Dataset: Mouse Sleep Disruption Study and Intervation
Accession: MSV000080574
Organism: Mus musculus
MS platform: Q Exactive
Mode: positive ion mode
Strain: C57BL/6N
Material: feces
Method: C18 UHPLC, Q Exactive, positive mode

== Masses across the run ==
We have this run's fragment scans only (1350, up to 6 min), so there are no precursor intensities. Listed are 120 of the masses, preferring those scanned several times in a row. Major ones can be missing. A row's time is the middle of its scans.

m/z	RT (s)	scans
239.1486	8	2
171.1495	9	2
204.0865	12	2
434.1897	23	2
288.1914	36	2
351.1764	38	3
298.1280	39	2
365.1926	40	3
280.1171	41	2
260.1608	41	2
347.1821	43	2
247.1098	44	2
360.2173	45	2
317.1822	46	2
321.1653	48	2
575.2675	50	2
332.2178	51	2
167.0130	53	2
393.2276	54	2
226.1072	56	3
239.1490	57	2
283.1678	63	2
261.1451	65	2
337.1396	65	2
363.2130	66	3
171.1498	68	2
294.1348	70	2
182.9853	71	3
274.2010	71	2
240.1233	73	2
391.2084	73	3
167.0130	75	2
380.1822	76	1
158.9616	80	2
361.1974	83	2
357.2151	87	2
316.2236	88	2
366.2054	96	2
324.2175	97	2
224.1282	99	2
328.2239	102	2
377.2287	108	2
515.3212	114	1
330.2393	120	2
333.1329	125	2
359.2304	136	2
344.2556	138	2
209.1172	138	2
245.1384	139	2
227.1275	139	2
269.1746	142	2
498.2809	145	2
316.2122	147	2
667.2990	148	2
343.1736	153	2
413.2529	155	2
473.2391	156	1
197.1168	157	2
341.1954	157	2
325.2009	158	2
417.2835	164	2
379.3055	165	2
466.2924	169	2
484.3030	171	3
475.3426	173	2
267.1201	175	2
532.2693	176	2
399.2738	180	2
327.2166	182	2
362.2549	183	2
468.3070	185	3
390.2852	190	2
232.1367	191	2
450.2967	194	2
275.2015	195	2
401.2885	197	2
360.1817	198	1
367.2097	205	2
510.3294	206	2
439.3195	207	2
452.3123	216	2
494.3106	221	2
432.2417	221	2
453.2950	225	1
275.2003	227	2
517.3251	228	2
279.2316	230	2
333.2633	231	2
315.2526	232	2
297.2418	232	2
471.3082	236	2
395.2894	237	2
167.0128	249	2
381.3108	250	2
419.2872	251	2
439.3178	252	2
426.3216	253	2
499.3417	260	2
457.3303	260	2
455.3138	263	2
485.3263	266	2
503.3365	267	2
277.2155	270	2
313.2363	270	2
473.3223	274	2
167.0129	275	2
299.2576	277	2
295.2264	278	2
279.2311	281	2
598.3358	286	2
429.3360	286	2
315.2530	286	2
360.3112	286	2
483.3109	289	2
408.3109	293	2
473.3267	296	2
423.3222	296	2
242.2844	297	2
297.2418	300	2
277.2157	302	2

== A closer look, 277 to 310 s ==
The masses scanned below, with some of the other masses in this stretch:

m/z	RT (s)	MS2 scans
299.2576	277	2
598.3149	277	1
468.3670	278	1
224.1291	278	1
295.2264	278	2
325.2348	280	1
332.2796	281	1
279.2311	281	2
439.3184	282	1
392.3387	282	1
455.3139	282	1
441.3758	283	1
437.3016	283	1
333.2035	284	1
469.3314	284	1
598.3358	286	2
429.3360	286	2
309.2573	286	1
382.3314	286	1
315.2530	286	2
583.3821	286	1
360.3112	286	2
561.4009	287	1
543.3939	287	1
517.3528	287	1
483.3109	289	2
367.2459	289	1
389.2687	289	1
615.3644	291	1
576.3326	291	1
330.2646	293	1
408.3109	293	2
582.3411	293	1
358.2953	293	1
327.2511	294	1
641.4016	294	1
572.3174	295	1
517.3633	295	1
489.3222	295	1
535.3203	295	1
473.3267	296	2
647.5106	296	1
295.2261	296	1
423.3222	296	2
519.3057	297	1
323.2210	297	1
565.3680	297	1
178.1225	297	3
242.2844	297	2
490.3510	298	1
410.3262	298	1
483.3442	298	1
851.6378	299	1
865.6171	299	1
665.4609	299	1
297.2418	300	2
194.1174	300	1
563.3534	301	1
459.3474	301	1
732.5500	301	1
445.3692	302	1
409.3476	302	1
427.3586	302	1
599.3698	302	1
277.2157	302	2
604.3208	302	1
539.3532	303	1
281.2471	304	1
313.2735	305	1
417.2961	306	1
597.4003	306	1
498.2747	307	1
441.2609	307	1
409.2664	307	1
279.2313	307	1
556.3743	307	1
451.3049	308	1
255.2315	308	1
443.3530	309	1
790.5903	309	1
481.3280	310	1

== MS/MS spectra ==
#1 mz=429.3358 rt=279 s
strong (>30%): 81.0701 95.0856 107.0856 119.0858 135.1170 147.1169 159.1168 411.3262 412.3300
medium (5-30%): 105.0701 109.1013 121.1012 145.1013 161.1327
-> Ion formula C28H45O3+; adduct and structure open. Estimated probability 1.00.
Assigned peaks:
- 411.3262: C28H43O2+
- 161.1327: C12H17+
- 159.1168: C12H15+
- 147.1169: C11H15+
- 145.1013: C11H13+
- 135.1170: C10H15+
- 119.0858: C9H11+
- 109.1013: C8H13+
- 107.0856: C8H11+
- 105.0701: C8H9+
- 95.0856: C7H11+
- 81.0701: C6H9+

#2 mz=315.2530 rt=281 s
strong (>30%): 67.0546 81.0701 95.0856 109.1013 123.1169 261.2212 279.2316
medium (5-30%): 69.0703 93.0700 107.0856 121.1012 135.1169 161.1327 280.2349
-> Ion C18H35O4+, likely [M+H]+ of C18H34O4; structure open. Estimated probability 0.80.
Assigned peaks:
- 279.2316: C18H31O2+
- 261.2212: C18H29O+
- 161.1327: C12H17+
- 135.1169: C10H15+
- 123.1169: C9H15+
- 109.1013: C8H13+
- 107.0856: C8H11+
- 95.0856: C7H11+
- 93.0700: C7H9+
- 81.0701: C6H9+
- 69.0703: C5H9+
- 67.0546: C5H7+
Chance of each structure for C18H34O4 [M+H]+:
- 18-hydroxy-(9,10)-epoxy-octadecanoate, O=C(O)CCCCCCCC1OC1CCCCCCCCO, p=0.10
- other, p=0.90

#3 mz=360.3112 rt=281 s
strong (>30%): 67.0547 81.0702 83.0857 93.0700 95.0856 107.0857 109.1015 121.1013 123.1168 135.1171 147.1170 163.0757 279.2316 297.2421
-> Ion C20H42NO4+, likely [M+NH4]+ of C20H38O4; structure open. Estimated probability 0.85.
Assigned peaks:
- 297.2421: C18H33O3+
- 279.2316: C18H31O2+
- 147.1170: C11H15+
- 135.1171: C10H15+
- 123.1168: C9H15+
- 109.1015: C8H13+
- 107.0857: C8H11+
- 95.0856: C7H11+
- 93.0700: C7H9+
- 83.0857: C6H11+
- 81.0702: C6H9+
- 67.0547: C5H7+

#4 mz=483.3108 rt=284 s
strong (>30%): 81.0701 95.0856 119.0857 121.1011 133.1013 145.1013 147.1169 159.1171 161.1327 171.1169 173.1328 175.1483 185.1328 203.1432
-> Ion formula C30H43O5+; adduct and structure open. Estimated probability 0.99.
Assigned peaks:
- 203.1432: C14H19O+
- 185.1328: C14H17+
- 175.1483: C13H19+
- 173.1328: C13H17+
- 171.1169: C13H15+
- 161.1327: C12H17+
- 159.1171: C12H15+
- 147.1169: C11H15+
- 145.1013: C11H13+
- 133.1013: C10H13+
- 119.0857: C9H11+
- 95.0856: C7H11+
- 81.0701: C6H9+

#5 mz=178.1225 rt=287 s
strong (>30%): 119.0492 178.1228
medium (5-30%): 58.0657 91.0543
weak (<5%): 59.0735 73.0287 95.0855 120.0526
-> Ion formula C11H16NO+; adduct and structure open. Estimated probability 1.00.
Assigned peaks:
- 178.1228: C11H16NO+ precursor
- 119.0492: C8H7O+
- 91.0543: C7H7+
- 58.0657: C3H8N+
Chance of each structure for C11H16NO [M]+:
- (3-formylphenyl)methyl-trimethylazanium, C[N+](C)(C)Cc1cccc(C=O)c1, p=0.34
- (2-formylphenyl)methyl-trimethylazanium, C[N+](C)(C)Cc1ccccc1C=O, p=0.27
- trimethyl(phenacyl)azanium, C[N+](C)(C)CC(=O)c1ccccc1, p=0.16
- (4-formylphenyl)methyl-trimethylazanium, C[N+](C)(C)Cc1ccc(C=O)cc1, p=0.04
- other, p=0.19

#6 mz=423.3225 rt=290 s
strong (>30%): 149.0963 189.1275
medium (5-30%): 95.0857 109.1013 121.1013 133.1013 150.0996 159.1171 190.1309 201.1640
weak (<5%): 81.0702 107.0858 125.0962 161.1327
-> Ion formula C29H43O2+; adduct and structure open. Estimated probability 0.99.
Assigned peaks:
- 201.1640: C15H21+
- 189.1275: C13H17O+
- 161.1327: C12H17+
- 159.1171: C12H15+
- 149.0963: C10H13O+
- 133.1013: C10H13+
- 125.0962: C8H13O+
- 109.1013: C8H13+
- 107.0858: C8H11+
- 95.0857: C7H11+
- 81.0702: C6H9+

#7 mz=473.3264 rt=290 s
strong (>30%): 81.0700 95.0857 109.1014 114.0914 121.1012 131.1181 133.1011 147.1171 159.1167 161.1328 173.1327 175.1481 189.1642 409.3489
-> Ion C29H45O5+, likely [M+H]+ of C29H44O5; structure open. Estimated probability 0.88.
Assigned peaks:
- 189.1642: C14H21+
- 175.1481: C13H19+
- 173.1327: C13H17+
- 161.1328: C12H17+
- 159.1167: C12H15+
- 147.1171: C11H15+
- 133.1011: C10H13+
- 109.1014: C8H13+
- 95.0857: C7H11+
- 81.0700: C6H9+

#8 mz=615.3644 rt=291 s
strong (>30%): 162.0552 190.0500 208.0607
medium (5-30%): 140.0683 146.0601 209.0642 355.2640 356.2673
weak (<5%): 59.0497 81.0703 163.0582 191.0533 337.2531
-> Tentative composition C34H51N2O8+. Estimated probability 0.65.
Assigned peaks:
- 355.2640: C24H35O2+
- 208.0607: C10H10NO4+
- 190.0500: C10H8NO3+
- 162.0552: C9H8NO2+
- 146.0601: C9H8NO+
- 59.0497: C3H7O+

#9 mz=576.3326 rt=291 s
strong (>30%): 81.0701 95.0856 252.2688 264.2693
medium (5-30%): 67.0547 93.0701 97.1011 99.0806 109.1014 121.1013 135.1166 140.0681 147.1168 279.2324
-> Small ions: 147.1168 C11H15+, 135.1166 C10H15+, 109.1014 C8H13+, 97.1011 C7H13+, 95.0856 C7H11+, 93.0701 C7H9+, 81.0701 C6H9+, 67.0547 C5H7+. Candidate ion formulas, none certain: C35H46NO6+, score 0.40.

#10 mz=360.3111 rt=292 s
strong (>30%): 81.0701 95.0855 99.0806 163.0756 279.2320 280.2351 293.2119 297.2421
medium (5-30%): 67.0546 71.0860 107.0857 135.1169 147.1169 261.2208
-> Ion C20H42NO4+, likely [M+NH4]+ of C20H38O4; structure open. Estimated probability 0.78.
Assigned peaks:
- 297.2421: C18H33O3+
- 279.2320: C18H31O2+
- 261.2208: C18H29O+
- 147.1169: C11H15+
- 135.1169: C10H15+
- 107.0857: C8H11+
- 99.0806: C6H11O+
- 95.0855: C7H11+
- 81.0701: C6H9+
- 71.0860: C5H11+
- 67.0546: C5H7+

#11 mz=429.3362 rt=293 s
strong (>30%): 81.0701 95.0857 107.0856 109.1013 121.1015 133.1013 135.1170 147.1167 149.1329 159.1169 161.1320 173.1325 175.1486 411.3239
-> Ion formula C28H45O3+; adduct and structure open. Estimated probability 1.00.
Assigned peaks:
- 411.3239: C28H43O2+
- 175.1486: C13H19+
- 173.1325: C13H17+
- 161.1320: C12H17+
- 159.1169: C12H15+
- 149.1329: C11H17+
- 147.1167: C11H15+
- 135.1170: C10H15+
- 133.1013: C10H13+
- 109.1013: C8H13+
- 107.0856: C8H11+
- 95.0857: C7H11+
- 81.0701: C6H9+

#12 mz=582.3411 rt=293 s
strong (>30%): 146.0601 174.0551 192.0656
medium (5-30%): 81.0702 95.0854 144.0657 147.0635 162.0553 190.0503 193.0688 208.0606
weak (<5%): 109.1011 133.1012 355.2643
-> Tentative composition C34H48NO7+. Estimated probability 0.51.
Assigned peaks:
- 355.2643: C24H35O2+
- 208.0606: C10H10NO4+
- 192.0656: C10H10NO3+
- 190.0503: C10H8NO3+
- 174.0551: C10H8NO2+
- 162.0553: C9H8NO2+
- 146.0601: C9H8NO+
- 144.0657: C6H10NO3+
- 133.1012: C10H13+
- 95.0854: C7H11+
- 81.0702: C6H9+

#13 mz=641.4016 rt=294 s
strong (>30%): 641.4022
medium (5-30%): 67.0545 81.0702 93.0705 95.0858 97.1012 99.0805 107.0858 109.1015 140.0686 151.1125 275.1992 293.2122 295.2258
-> Tentative composition C36H58NaO8+. Another ion of the same compound would help confirm this. Estimated probability 0.64.
Assigned peaks:
- 641.4022: C36H58NaO8+ precursor
- 293.2122: C18H29O3+
- 151.1125: C10H15O+
- 109.1015: C8H13+
- 107.0858: C8H11+
- 99.0805: C6H11O+
- 97.1012: C7H13+
- 95.0858: C7H11+
- 93.0705: C7H9+
- 81.0702: C6H9+
- 67.0545: C5H7+

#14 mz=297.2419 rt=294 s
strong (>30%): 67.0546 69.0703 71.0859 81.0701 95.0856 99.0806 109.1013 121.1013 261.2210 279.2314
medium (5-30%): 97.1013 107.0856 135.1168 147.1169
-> Ion formula C18H33O3+; adduct and structure open. Estimated probability 1.00.
Assigned peaks:
- 279.2314: C18H31O2+
- 261.2210: C18H29O+
- 147.1169: C11H15+
- 135.1168: C10H15+
- 109.1013: C8H13+
- 107.0856: C8H11+
- 99.0806: C6H11O+
- 97.1013: C7H13+
- 95.0856: C7H11+
- 81.0701: C6H9+
- 71.0859: C5H11+
- 69.0703: C5H9+
- 67.0546: C5H7+

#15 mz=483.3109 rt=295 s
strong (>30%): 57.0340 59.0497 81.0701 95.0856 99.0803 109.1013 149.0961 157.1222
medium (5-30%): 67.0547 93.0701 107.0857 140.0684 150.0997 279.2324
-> Ion formula C30H43O5+; adduct and structure open. Another ion of the same compound would help confirm this. Estimated probability 0.90.
Assigned peaks:
- 279.2324: C18H31O2+
- 157.1222: C9H17O2+
- 149.0961: C10H13O+
- 109.1013: C8H13+
- 107.0857: C8H11+
- 99.0803: C6H11O+
- 95.0856: C7H11+
- 93.0701: C7H9+
- 81.0701: C6H9+
- 67.0547: C5H7+
- 59.0497: C3H7O+
- 57.0340: C3H5O+

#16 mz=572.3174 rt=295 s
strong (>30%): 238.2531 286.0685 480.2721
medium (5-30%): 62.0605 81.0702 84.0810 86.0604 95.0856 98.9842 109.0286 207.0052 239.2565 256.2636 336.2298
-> Small ions: 95.0856 C7H11+, 86.0604 C4H8NO+, 84.0810 C5H10N+, 81.0702 C6H9+, 62.0605 C2H8NO+.

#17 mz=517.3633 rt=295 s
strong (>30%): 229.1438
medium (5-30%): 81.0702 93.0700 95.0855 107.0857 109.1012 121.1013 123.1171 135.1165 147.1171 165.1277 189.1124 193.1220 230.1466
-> Small ions: 147.1171 C11H15+, 135.1165 C10H15+, 123.1171 C9H15+, 109.1012 C8H13+, 107.0857 C8H11+, 95.0855 C7H11+, 93.0700 C7H9+, 81.0702 C6H9+. Candidate ion formulas, none certain: C30H49N2O5+, score 0.32.

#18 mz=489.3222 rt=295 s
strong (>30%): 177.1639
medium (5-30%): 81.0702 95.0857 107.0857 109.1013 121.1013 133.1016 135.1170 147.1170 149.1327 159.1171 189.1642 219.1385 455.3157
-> Tentative composition C29H45O6+. Another ion of the same compound would help confirm this. Estimated probability 0.69.
Assigned peaks:
- 219.1385: C14H19O2+
- 189.1642: C14H21+
- 177.1639: C13H21+
- 159.1171: C12H15+
- 149.1327: C11H17+
- 147.1170: C11H15+
- 135.1170: C10H15+
- 133.1016: C10H13+
- 109.1013: C8H13+
- 107.0857: C8H11+
- 95.0857: C7H11+
- 81.0702: C6H9+

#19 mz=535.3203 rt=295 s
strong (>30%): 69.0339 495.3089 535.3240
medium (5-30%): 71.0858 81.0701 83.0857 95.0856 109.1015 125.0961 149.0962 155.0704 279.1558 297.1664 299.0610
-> Tentative composition C28H48NaO8+. Estimated probability 0.54.
Assigned peaks:
- 535.3240: C28H48NaO8+ precursor
- 297.1664: C14H26NaO5+
- 279.1558: C14H24NaO4+
- 155.0704: C8H11O3+
- 149.0962: C10H13O+
- 125.0961: C8H13O+
- 109.1015: C8H13+
- 95.0856: C7H11+
- 83.0857: C6H11+
- 81.0701: C6H9+
- 71.0858: C5H11+
- 69.0339: C4H5O+

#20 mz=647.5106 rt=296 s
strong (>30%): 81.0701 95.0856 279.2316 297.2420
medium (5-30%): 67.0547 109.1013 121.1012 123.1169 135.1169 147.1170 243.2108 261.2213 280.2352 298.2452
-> Tentative composition C36H71O9+. Another ion of the same compound would help confirm this. Estimated probability 0.80.
Assigned peaks:
- 297.2420: C18H33O3+
- 279.2316: C18H31O2+
- 261.2213: C18H29O+
- 243.2108: C18H27+
- 147.1170: C11H15+
- 135.1169: C10H15+
- 123.1169: C9H15+
- 109.1013: C8H13+
- 95.0856: C7H11+
- 81.0701: C6H9+
- 67.0547: C5H7+

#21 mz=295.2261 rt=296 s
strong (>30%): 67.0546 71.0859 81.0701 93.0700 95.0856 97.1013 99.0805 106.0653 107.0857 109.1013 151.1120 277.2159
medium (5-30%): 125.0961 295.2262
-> Ion formula C18H31O3+; adduct and structure open. Estimated probability 1.00.
Assigned peaks:
- 295.2262: C18H31O3+ precursor
- 277.2159: C18H29O2+
- 151.1120: C10H15O+
- 125.0961: C8H13O+
- 109.1013: C8H13+
- 107.0857: C8H11+
- 99.0805: C6H11O+
- 97.1013: C7H13+
- 95.0856: C7H11+
- 93.0700: C7H9+
- 81.0701: C6H9+
- 71.0859: C5H11+
- 67.0546: C5H7+

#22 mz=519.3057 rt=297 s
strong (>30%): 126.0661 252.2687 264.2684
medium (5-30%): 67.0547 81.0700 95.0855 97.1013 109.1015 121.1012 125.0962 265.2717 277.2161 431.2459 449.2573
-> Small ions: 109.1015 C8H13+, 97.1013 C7H13+, 95.0855 C7H11+, 81.0700 C6H9+, 67.0547 C5H7+.

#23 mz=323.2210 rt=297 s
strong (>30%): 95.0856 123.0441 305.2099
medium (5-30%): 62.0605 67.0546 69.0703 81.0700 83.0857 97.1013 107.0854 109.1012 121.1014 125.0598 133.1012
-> Ion C19H31O4+, likely [M+H]+ of C19H30O4; structure open. Estimated probability 0.74.
Assigned peaks:
- 305.2099: C19H29O3+
- 133.1012: C10H13+
- 125.0598: C7H9O2+
- 123.0441: C7H7O2+
- 109.1012: C8H13+
- 107.0854: C8H11+
- 97.1013: C7H13+
- 95.0856: C7H11+
- 83.0857: C6H11+
- 81.0700: C6H9+
- 69.0703: C5H9+
- 67.0546: C5H7+

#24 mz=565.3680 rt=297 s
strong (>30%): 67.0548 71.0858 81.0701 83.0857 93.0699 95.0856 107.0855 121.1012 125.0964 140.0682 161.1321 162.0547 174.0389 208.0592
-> Small ions: 161.1321 C12H17+, 107.0855 C8H11+, 95.0856 C7H11+, 93.0699 C7H9+, 83.0857 C6H11+, 81.0701 C6H9+, 71.0858 C5H11+, 67.0548 C5H7+.

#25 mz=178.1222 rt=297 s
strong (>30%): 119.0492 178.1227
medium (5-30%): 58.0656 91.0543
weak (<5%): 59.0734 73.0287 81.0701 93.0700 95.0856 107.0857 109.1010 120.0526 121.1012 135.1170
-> Ion formula C11H16NO+; adduct and structure open. Estimated probability 1.00.
Assigned peaks:
- 178.1227: C11H16NO+ precursor
- 119.0492: C8H7O+
- 107.0857: C8H11+
- 95.0856: C7H11+
- 91.0543: C7H7+
- 81.0701: C6H9+
- 58.0656: C3H8N+
Chance of each structure for C11H16NO [M]+:
- (3-formylphenyl)methyl-trimethylazanium, C[N+](C)(C)Cc1cccc(C=O)c1, p=0.34
- (2-formylphenyl)methyl-trimethylazanium, C[N+](C)(C)Cc1ccccc1C=O, p=0.27
- trimethyl(phenacyl)azanium, C[N+](C)(C)CC(=O)c1ccccc1, p=0.16
- (4-formylphenyl)methyl-trimethylazanium, C[N+](C)(C)Cc1ccc(C=O)cc1, p=0.04
- other, p=0.19

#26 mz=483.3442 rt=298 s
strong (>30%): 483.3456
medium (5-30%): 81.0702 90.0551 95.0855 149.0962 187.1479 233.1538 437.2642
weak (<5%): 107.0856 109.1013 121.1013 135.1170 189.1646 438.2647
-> Ion formula C29H48NaO4+; adduct and structure open. Another ion of the same compound would help confirm this. Estimated probability 0.94.
Assigned peaks:
- 483.3456: C29H48NaO4+ precursor
- 233.1538: C15H21O2+
- 189.1646: C14H21+
- 187.1479: C14H19+
- 149.0962: C10H13O+
- 135.1170: C10H15+
- 109.1013: C8H13+
- 107.0856: C8H11+
- 95.0855: C7H11+
- 81.0702: C6H9+

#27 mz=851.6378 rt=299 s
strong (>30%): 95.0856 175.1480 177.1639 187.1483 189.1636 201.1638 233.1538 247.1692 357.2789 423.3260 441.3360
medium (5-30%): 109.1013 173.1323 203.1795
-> Small ions: 173.1323 C13H17+, 109.1013 C8H13+, 95.0856 C7H11+.

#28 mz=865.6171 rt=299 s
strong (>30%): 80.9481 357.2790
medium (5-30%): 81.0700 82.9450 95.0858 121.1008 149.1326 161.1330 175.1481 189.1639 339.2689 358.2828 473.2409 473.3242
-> Small ions: 161.1330 C12H17+, 149.1326 C11H17+, 95.0858 C7H11+, 81.0700 C6H9+.

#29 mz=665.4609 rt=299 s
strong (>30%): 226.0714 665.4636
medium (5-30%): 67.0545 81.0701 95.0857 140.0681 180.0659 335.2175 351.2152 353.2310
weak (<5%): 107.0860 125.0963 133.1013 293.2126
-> Ion C36H66NaO9+, likely [M+Na]+ of C36H66O9; structure open. This scan alone may not settle the call. Estimated probability 0.72.
Assigned peaks:
- 665.4636: C36H66NaO9+ precursor
- 335.2175: C18H32NaO4+
- 293.2126: C18H29O3+
- 133.1013: C10H13+
- 125.0963: C8H13O+
- 107.0860: C8H11+
- 95.0857: C7H11+
- 81.0701: C6H9+
- 67.0545: C5H7+

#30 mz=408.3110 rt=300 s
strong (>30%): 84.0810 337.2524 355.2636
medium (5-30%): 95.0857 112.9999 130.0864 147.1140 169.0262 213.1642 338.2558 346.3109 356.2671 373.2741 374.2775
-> Ion formula C24H42NO4+; adduct and structure open. Estimated probability 1.00.
Assigned peaks:
- 373.2741: C24H37O3+
- 355.2636: C24H35O2+
- 346.3109: C23H40NO+
- 337.2524: C24H33O+
- 213.1642: C16H21+
- 95.0857: C7H11+

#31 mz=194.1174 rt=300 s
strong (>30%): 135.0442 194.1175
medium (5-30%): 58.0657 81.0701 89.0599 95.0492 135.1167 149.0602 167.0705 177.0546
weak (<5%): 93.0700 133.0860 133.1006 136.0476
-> Ion formula C11H16NO2+; adduct and structure open. Estimated probability 0.97.
Assigned peaks:
- 194.1175: C11H16NO2+ precursor
- 149.0602: C9H9O2+
- 135.1167: C10H15+
- 135.0442: C8H7O2+
- 133.1006: C10H13+
- 95.0492: C6H7O+
- 93.0700: C7H9+
- 81.0701: C6H9+
- 58.0657: C3H8N+

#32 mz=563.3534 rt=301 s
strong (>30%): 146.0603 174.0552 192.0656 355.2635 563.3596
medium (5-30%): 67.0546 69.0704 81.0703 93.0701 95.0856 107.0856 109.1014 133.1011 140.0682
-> Small ions: 133.1011 C10H13+, 109.1014 C8H13+, 107.0856 C8H11+, 95.0856 C7H11+, 93.0701 C7H9+, 81.0703 C6H9+, 69.0704 C5H9+, 67.0546 C5H7+.

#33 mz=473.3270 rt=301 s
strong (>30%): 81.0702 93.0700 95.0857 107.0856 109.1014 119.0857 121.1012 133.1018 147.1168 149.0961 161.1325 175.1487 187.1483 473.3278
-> Ion formula C29H45O5+; adduct and structure open. Estimated probability 0.92.
Assigned peaks:
- 473.3278: C29H45O5+ precursor
- 187.1483: C14H19+
- 175.1487: C13H19+
- 161.1325: C12H17+
- 149.0961: C10H13O+
- 147.1168: C11H15+
- 133.1018: C10H13+
- 119.0857: C9H11+
- 109.1014: C8H13+
- 107.0856: C8H11+
- 95.0857: C7H11+
- 93.0700: C7H9+
- 81.0702: C6H9+

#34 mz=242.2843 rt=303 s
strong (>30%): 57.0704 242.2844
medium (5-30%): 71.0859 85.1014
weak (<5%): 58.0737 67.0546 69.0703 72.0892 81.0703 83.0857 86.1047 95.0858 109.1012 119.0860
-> Ion formula C16H36N+; adduct and structure open. Estimated probability 1.00. Likely class: Organonitrogen compounds.
Assigned peaks:
- 242.2844: C16H36N+ precursor
- 85.1014: C6H13+
- 83.0857: C6H11+
- 71.0859: C5H11+
- 69.0703: C5H9+
- 57.0704: C4H9+

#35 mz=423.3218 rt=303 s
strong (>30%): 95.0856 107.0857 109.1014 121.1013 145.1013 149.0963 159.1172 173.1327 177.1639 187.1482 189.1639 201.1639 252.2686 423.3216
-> Tentative composition C24H43N2O4+. This spectrum alone may not be enough to confirm it. Estimated probability 0.62.
Assigned peaks:
- 423.3216: C24H43N2O4+ precursor
- 252.2686: C17H34N+
- 201.1639: C15H21+
- 189.1639: C14H21+
- 187.1482: C14H19+
- 177.1639: C13H21+
- 173.1327: C13H17+
- 159.1172: C12H15+
- 149.0963: C10H13O+
- 145.1013: C11H13+
- 109.1014: C8H13+
- 107.0857: C8H11+
- 95.0856: C7H11+

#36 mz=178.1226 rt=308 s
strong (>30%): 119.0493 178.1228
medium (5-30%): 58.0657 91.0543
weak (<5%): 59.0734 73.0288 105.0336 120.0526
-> Ion formula C11H16NO+; adduct and structure open. Estimated probability 1.00.
Assigned peaks:
- 178.1228: C11H16NO+ precursor
- 119.0493: C8H7O+
- 91.0543: C7H7+
- 58.0657: C3H8N+
Chance of each structure for C11H16NO [M]+:
- (3-formylphenyl)methyl-trimethylazanium, C[N+](C)(C)Cc1cccc(C=O)c1, p=0.34
- (2-formylphenyl)methyl-trimethylazanium, C[N+](C)(C)Cc1ccccc1C=O, p=0.27
- trimethyl(phenacyl)azanium, C[N+](C)(C)CC(=O)c1ccccc1, p=0.16
- (4-formylphenyl)methyl-trimethylazanium, C[N+](C)(C)Cc1ccc(C=O)cc1, p=0.04
- other, p=0.19

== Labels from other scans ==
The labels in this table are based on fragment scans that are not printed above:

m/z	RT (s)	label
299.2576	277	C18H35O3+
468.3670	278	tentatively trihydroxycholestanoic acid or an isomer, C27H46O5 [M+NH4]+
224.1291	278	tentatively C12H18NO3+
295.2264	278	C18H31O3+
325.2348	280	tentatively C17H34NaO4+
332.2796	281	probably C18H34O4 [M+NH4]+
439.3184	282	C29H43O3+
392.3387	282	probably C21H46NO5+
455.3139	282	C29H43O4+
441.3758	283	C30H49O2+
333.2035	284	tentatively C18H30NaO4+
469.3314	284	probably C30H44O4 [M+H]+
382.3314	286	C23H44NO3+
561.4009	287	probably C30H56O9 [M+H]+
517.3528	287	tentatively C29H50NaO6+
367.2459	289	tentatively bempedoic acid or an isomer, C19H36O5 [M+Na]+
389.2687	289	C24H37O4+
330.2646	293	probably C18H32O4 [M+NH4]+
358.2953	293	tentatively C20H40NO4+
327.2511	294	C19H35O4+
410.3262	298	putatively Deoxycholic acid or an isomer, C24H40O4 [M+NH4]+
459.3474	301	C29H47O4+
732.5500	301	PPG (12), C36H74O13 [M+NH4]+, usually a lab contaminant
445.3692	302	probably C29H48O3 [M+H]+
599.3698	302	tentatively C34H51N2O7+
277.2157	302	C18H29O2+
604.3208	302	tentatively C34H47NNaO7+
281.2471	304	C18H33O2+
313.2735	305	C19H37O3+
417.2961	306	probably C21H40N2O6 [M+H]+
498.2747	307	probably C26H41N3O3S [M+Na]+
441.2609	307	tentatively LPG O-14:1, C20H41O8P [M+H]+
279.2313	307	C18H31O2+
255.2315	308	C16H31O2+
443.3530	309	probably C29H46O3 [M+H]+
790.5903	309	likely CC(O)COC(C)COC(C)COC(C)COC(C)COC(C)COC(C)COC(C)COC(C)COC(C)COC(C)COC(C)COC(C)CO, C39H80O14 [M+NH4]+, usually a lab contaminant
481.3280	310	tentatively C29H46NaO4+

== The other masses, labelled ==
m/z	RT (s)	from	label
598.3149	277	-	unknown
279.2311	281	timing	probably [M+H-2H2O]+ of the molecule that gives 332.2796 (C18H34O4)
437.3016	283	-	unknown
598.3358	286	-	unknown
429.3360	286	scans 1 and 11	C28H45O3+
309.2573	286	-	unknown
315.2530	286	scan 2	probably C18H34O4 [M+H]+
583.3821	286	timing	probably [M+Na]+ of the molecule that gives 561.4009 (C30H56O9)
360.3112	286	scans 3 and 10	probably C20H38O4 [M+NH4]+
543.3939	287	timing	probably [M+H-H2O]+ of the molecule that gives 561.4009 (C30H56O9)
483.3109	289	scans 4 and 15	C30H43O5+
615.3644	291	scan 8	tentatively C34H51N2O8+
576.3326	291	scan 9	unknown
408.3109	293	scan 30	C24H42NO4+
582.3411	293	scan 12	tentatively C34H48NO7+
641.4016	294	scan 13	tentatively C36H58NaO8+
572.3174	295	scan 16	unknown
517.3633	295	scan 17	unknown
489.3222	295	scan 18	tentatively C29H45O6+
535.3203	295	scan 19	tentatively C28H48NaO8+
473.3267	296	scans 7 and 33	probably C29H44O5 [M+H]+
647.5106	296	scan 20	tentatively C36H71O9+
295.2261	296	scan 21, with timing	probably [M+H-H2O]+ of the molecule that gives 330.2646 (C18H32O4)
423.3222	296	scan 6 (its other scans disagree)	C29H43O2+
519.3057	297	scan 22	unknown
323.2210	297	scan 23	probably C19H30O4 [M+H]+
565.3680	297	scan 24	unknown
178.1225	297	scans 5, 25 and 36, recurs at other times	C11H16NO+ (perhaps background, or a peak's tail)
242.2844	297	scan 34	C16H36N+
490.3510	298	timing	probably [M+NH4]+ of the molecule that gives 473.3267 (C29H44O5)
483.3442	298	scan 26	probably C29H48NaO4+
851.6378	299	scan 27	unknown
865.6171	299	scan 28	unknown
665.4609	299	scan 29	probably C36H66O9 [M+Na]+
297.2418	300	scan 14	C18H33O3+
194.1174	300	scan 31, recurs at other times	C11H16NO2+ (perhaps background, or a peak's tail)
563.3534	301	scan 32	unknown
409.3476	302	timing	probably [M+H-2H2O]+ of the molecule that gives 445.3692 (C29H48O3)
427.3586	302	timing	probably [M+H-H2O]+ of the molecule that gives 445.3692 (C29H48O3)
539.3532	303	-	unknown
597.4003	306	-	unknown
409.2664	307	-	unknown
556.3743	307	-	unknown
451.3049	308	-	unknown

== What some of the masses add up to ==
- At 281 s, 2 masses probably come from one molecule, C18H34O4: 332.2796 [M+NH4]+ and 279.2311 [M+H-2H2O]+.
- At 287 s, 3 masses probably come from one molecule, C30H56O9: 561.4009 [M+H]+, 583.3821 [M+Na]+ and 543.3939 [M+H-H2O]+.
- At 293 s, 2 masses probably come from one molecule, C18H32O4: 330.2646 [M+NH4]+ and 295.2261 [M+H-H2O]+.
- At 296 s, 2 masses probably come from one molecule, C29H44O5: 473.3267 [M+H]+ and 490.3510 [M+NH4]+.
- At 302 s, 3 masses probably come from one molecule, C29H48O3: 445.3692 [M+H]+, 427.3586 [M+H-H2O]+ and 409.3476 [M+H-2H2O]+.